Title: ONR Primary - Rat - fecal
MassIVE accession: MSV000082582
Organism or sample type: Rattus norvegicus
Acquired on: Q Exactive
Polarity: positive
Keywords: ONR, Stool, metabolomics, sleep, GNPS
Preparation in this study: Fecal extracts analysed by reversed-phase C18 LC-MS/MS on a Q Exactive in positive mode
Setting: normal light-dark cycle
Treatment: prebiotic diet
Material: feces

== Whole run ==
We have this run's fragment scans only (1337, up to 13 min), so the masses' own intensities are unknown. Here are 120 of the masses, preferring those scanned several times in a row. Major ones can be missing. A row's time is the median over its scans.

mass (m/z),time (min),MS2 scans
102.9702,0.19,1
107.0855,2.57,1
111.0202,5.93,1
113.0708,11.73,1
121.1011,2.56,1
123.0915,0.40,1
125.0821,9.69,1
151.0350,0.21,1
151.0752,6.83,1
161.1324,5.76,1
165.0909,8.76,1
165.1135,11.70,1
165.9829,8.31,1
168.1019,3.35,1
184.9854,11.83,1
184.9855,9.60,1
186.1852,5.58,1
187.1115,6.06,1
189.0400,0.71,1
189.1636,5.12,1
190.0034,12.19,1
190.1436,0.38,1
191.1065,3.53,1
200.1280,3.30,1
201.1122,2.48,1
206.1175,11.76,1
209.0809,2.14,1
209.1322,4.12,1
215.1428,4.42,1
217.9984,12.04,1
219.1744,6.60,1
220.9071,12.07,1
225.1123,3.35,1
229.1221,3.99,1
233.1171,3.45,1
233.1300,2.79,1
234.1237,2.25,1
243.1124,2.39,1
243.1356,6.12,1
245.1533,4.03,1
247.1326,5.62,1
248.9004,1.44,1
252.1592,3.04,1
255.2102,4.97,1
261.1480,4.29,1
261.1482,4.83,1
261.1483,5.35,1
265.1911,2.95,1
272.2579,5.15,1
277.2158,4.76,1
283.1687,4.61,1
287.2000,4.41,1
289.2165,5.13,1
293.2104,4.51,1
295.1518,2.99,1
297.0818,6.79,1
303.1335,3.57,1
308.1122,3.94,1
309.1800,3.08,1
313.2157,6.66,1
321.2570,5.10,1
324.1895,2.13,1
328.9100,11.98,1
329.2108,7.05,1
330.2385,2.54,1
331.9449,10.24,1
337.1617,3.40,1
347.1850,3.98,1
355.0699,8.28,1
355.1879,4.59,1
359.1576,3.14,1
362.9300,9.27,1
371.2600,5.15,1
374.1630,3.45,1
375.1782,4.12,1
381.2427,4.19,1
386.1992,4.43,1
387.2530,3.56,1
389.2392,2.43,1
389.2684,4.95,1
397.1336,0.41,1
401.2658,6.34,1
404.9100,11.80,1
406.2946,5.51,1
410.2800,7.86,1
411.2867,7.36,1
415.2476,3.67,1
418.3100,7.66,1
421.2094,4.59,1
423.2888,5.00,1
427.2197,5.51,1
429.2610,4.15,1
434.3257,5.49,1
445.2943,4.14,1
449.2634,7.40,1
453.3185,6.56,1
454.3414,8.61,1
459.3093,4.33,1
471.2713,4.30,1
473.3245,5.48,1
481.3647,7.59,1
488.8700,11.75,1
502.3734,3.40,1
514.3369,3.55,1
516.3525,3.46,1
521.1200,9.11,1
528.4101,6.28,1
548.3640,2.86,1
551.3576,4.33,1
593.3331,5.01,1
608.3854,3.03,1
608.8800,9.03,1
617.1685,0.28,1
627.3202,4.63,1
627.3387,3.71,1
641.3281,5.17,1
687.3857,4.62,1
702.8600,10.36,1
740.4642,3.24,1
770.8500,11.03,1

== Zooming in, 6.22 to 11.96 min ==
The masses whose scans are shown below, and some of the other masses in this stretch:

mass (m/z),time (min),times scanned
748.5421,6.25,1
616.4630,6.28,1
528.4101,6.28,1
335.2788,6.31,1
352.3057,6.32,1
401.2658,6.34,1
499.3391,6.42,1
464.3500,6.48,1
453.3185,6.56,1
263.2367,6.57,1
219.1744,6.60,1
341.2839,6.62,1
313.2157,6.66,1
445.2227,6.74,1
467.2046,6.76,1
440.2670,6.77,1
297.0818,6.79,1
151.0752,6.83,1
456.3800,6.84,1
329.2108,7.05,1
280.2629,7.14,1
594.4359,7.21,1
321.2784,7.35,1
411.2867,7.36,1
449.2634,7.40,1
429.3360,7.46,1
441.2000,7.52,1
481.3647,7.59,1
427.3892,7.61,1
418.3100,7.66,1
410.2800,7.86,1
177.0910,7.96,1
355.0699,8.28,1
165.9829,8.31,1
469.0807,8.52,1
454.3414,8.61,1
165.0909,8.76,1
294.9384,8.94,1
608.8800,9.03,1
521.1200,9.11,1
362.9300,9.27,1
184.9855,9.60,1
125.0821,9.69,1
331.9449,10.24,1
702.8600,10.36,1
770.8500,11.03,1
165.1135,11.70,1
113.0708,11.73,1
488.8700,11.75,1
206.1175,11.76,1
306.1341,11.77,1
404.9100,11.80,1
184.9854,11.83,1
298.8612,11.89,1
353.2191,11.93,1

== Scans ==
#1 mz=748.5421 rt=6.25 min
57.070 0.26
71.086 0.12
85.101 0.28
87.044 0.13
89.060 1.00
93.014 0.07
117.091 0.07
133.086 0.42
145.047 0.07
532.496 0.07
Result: Tentatively CCCCCCCCCCOCCOCCOCCOCCOCCOCCOCCOCCOCCOCCOCCOCCOCCO or a related isomer (C36H74O14, [M+NH4]+). Class: Organooxygen compounds.
Annotated peaks: m/z 57.070 C4H9+ | m/z 71.086 C5H11+ | m/z 85.101 C6H13+ | m/z 87.044 C4H7O2+ | m/z 89.060 C4H9O2+ | m/z 117.091 C6H13O2+ | m/z 133.086 C6H13O3+ | m/z 532.496 C31H66NO5+

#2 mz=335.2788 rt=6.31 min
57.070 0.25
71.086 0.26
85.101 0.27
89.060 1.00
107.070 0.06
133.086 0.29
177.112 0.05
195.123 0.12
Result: Ion formula C18H39O5+; adduct and structure open. Class: Organooxygen compounds.
Annotated peaks: m/z 57.070 C4H9+ | m/z 71.086 C5H11+ | m/z 85.101 C6H13+ | m/z 107.070 C4H11O3+ | m/z 195.123 C8H19O5+

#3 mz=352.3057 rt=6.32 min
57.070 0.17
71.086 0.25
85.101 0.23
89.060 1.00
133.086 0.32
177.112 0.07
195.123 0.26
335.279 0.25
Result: Tentatively 2-[2-[2-(2-decoxyethoxy)ethoxy]ethoxy]ethanol, CCCCCCCCCCOCCOCCOCCOCCO or a related isomer (C18H38O5, [M+NH4]+). Class: Organooxygen compounds.
Annotated peaks: m/z 57.070 C4H9+ | m/z 71.086 C5H11+ | m/z 85.101 C6H13+ | m/z 195.123 C8H19O5+ | m/z 335.279 C18H39O5+

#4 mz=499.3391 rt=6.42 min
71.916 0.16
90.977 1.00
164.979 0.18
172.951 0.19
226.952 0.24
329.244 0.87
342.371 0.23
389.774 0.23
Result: Tentative composition C29H48NaO5+. Another ion of the same compound would help confirm this.

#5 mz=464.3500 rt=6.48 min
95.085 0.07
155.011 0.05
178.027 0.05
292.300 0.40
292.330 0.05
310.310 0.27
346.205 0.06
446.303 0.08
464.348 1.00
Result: Tentative composition C24H51NO5P+.
Annotated peaks: m/z 95.085 C7H11+ | m/z 155.011 C3H8O5P+ | m/z 178.027 C5H9NO4P+ | m/z 292.300 C20H38N+ | m/z 310.310 C20H40NO+ | m/z 464.348 C24H51NO5P+ precursor
Ranked candidates for C24H50NO5P [M+H]+: butyl 2-(dodecanoylamino)octyl hydrogen phosphate, CCCCCCCCCCCC(=O)NC(CCCCCC)COP(=O)(O)OCCCC: 0.20 | CCCCCCCCCCCCCCCCC=CCCC(O)COP(=O)(O)OCCN: 0.06 | not listed: 0.74

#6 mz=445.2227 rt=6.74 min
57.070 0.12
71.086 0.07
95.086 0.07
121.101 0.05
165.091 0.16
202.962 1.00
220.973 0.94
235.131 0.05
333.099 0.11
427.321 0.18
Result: [M+Na]+ of C20H38O7S, probably Docusate, CCCCC(CC)COC(=O)CC(C(=O)OCC(CC)CCCC)S(=O)(=O)O. Class: Fatty Acyls.
Annotated peaks: m/z 57.070 C4H9+ | m/z 71.086 C5H11+ | m/z 95.086 C7H11+ | m/z 121.101 C9H13+ | m/z 165.091 C10H13O2+ | m/z 202.962 C4H4NaO6S+ | m/z 220.973 C4H6NaO7S+ | m/z 235.131 C12H20NaO3+ | m/z 333.099 C12H22NaO7S+
Ranked candidates for C20H38O7S [M+Na]+: Docusate, CCCCC(CC)COC(=O)CC(C(=O)OCC(CC)CCCC)S(=O)(=O)O: 0.87 | not listed: 0.13

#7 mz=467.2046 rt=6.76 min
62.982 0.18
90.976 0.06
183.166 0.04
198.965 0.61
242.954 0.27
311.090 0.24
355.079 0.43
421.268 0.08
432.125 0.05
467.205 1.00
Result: Appears at about the same time as scan 6, and the two masses fit one molecule, C20H38O7S, as [M+Na]+ there and [M+2Na-H]+ here. From this scan alone: Formula candidates: C20H36O10P+ 0.32. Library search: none.

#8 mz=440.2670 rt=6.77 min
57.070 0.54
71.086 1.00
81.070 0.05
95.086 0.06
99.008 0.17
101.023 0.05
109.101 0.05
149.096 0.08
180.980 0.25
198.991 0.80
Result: Comes out with scan 6, and together they fit one molecule, C20H38O7S, as [M+Na]+ there and [M+NH4]+ here. Level 2: Docusate | C20H38O7S | [M+NH4]+ | CCCCC(CC)COC(=O)CC(C(=O)OCC(CC)CCCC)S(=O)(=O)O. (Lipids and lipid-like molecules / Fatty Acyls).
Annotated peaks: m/z 57.070 C4H9+ | m/z 71.086 C5H11+ | m/z 99.008 C4H3O3+ | m/z 101.023 C4H5O3+ | m/z 180.980 C4H5O6S+ | m/z 198.991 C4H7O7S+

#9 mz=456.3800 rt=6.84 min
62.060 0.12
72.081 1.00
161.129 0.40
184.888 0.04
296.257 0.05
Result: Small ions: 161.129 C7H17N2O2+, 72.081 C4H10N+, 62.060 C2H8NO+. Formula candidates: C25H50N3O4+ 0.34. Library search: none.

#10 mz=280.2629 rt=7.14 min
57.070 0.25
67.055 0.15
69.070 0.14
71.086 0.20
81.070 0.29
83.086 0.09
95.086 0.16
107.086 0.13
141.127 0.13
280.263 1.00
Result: A weak lead: FA 18:2 amide, C18H33NO, [M+H]+.
Annotated peaks: m/z 57.070 C4H9+ | m/z 67.055 C5H7+ | m/z 69.070 C5H9+ | m/z 71.086 C5H11+ | m/z 81.070 C6H9+ | m/z 83.086 C6H11+ | m/z 95.086 C7H11+ | m/z 107.086 C8H11+ | m/z 141.127 C9H17O+ | m/z 280.263 C18H34NO+ precursor

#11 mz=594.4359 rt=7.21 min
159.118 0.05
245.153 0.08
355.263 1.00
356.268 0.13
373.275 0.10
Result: C34H60NO7+; most likely C34H56O7 as [M+NH4]+. No structure assigned. Some main peaks are unassigned, so the spectrum may be mixed.

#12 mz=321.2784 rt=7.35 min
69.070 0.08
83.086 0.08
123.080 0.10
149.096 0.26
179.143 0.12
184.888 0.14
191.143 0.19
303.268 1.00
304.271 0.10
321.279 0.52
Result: C21H37O2+; most likely C21H36O2 as [M+H]+. No structure assigned.
Annotated peaks: m/z 69.070 C5H9+ | m/z 83.086 C6H11+ | m/z 123.080 C8H11O+ | m/z 149.096 C10H13O+ | m/z 179.143 C12H19O+ | m/z 191.143 C13H19O+ | m/z 303.268 C21H35O+ | m/z 321.279 C21H37O2+ precursor

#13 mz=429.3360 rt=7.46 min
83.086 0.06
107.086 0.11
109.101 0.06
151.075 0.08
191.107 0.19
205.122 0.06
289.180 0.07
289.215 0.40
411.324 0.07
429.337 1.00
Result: Ion formula C28H45O3+; adduct and structure open.
Annotated peaks: m/z 83.086 C6H11+ | m/z 107.086 C8H11+ | m/z 109.101 C8H13+ | m/z 151.075 C9H11O2+ | m/z 191.107 C12H15O2+ | m/z 205.122 C13H17O2+ | m/z 289.180 C18H25O3+ | m/z 289.215 C19H29O2+ | m/z 411.324 C28H43O2+ | m/z 429.337 C28H45O3+ precursor

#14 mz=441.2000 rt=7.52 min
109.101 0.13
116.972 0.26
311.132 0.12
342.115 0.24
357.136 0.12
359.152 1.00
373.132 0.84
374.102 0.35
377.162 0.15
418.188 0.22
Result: Small ions: 109.101 C8H13+. No formula scored well. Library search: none.

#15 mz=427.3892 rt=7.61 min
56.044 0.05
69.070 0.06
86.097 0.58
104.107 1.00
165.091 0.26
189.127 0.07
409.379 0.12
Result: C25H51N2O3+; most likely C25H50N2O3 as [M+H]+. No structure assigned. Class: Carboxylic acids and derivatives.
Annotated peaks: m/z 69.070 C5H9+ | m/z 86.097 C5H12N+ | m/z 104.107 C5H14NO+ | m/z 165.091 C10H13O2+ | m/z 189.127 C13H17O+ | m/z 409.379 C25H49N2O2+

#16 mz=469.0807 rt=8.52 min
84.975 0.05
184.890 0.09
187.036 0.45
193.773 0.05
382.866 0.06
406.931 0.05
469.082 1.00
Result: Likely inorganic or metal-containing ion.

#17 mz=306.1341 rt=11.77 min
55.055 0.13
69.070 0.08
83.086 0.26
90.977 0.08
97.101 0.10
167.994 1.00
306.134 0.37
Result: Tentative composition C17H24NS2+.
Annotated peaks: m/z 55.055 C4H7+ | m/z 69.070 C5H9+ | m/z 83.086 C6H11+ | m/z 97.101 C7H13+ | m/z 167.994 C7H6NS2+ | m/z 306.134 C17H24NS2+ precursor

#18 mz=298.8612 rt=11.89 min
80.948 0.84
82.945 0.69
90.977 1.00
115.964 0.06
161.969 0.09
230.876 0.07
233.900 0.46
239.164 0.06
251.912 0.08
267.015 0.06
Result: Likely inorganic or metal-containing ion.

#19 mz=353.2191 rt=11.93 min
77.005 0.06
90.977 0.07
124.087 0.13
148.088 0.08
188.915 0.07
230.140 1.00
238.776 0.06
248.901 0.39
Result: Tentative composition C18H25N8+.
Annotated peaks: m/z 124.087 C6H10N3+ | m/z 148.088 C8H10N3+ | m/z 230.140 C12H16N5+

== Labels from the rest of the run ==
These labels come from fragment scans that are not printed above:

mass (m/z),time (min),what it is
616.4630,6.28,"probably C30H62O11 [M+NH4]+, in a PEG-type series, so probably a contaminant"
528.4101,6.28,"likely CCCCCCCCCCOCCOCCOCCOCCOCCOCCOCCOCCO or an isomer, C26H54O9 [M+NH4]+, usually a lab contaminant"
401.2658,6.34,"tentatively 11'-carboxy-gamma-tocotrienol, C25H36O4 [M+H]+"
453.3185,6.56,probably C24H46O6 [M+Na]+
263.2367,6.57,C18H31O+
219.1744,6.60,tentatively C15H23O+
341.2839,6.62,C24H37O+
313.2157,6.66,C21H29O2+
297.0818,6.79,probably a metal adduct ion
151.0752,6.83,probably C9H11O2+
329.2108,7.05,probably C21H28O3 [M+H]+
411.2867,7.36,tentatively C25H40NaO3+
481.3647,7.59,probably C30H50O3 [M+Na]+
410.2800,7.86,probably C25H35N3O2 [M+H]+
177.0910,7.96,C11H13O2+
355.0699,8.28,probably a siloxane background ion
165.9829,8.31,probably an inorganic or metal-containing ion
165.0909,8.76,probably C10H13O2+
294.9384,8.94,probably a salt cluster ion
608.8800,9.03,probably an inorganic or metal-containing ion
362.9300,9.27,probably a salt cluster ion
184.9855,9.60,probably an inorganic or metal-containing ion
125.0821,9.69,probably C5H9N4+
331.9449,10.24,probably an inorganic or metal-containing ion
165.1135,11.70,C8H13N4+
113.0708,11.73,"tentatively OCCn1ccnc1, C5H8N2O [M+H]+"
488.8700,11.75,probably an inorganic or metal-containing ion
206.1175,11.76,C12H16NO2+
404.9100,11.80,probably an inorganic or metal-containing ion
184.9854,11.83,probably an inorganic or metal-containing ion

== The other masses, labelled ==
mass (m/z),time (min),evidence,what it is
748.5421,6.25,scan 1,"tentatively CCCCCCCCCCOCCOCCOCCOCCOCCOCCOCCOCCOCCOCCOCCOCCOCCO or an isomer, C36H74O14 [M+NH4]+, usually a lab contaminant"
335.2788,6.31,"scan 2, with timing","probably [M+H]+ of the molecule that gives 352.3057 (C18H38O5), usually a lab contaminant"
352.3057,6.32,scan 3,"tentatively 2-[2-[2-(2-decoxyethoxy)ethoxy]ethoxy]ethanol or an isomer, C18H38O5 [M+NH4]+, usually a lab contaminant"
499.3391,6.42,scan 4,tentatively C29H48NaO5+
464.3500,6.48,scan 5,tentatively C24H51NO5P+
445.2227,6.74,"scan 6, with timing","probably [M+Na]+ of the molecule that gives 440.2670 (putatively Docusate), usually a lab contaminant"
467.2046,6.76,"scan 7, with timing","probably [M+2Na-H]+ of the molecule that gives 440.2670 (putatively Docusate), usually a lab contaminant"
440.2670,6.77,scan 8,"putatively Docusate, C20H38O7S [M+NH4]+, usually a lab contaminant"
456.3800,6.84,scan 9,not assigned
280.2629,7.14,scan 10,"tentatively FA 18:2 amide, C18H33NO [M+H]+"
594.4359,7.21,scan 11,probably C34H56O7 [M+NH4]+ (the spectrum may be mixed)
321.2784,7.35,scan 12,probably C21H36O2 [M+H]+
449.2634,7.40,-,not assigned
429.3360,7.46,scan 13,C28H45O3+
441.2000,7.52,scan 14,not assigned
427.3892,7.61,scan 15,probably C25H50N2O3 [M+H]+
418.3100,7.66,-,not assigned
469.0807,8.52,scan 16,probably an inorganic or metal-containing ion
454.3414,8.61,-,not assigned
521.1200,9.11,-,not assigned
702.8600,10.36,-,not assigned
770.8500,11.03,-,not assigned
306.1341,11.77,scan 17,tentatively C17H24NS2+
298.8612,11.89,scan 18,probably an inorganic or metal-containing ion
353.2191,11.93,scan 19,tentatively C18H25N8+

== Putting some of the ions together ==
- At 6.32 min, 2 masses probably come from one molecule, tentatively 2-[2-[2-(2-decoxyethoxy)ethoxy]ethoxy]ethanol or an isomer (C18H38O5), usually a lab contaminant: 352.3057 [M+NH4]+ and 335.2788 [M+H]+.
- At 6.77 min, 3 masses probably come from one molecule, putatively Docusate (C20H38O7S), usually a lab contaminant: 440.2670 [M+NH4]+, 445.2227 [M+Na]+ and 467.2046 [M+2Na-H]+.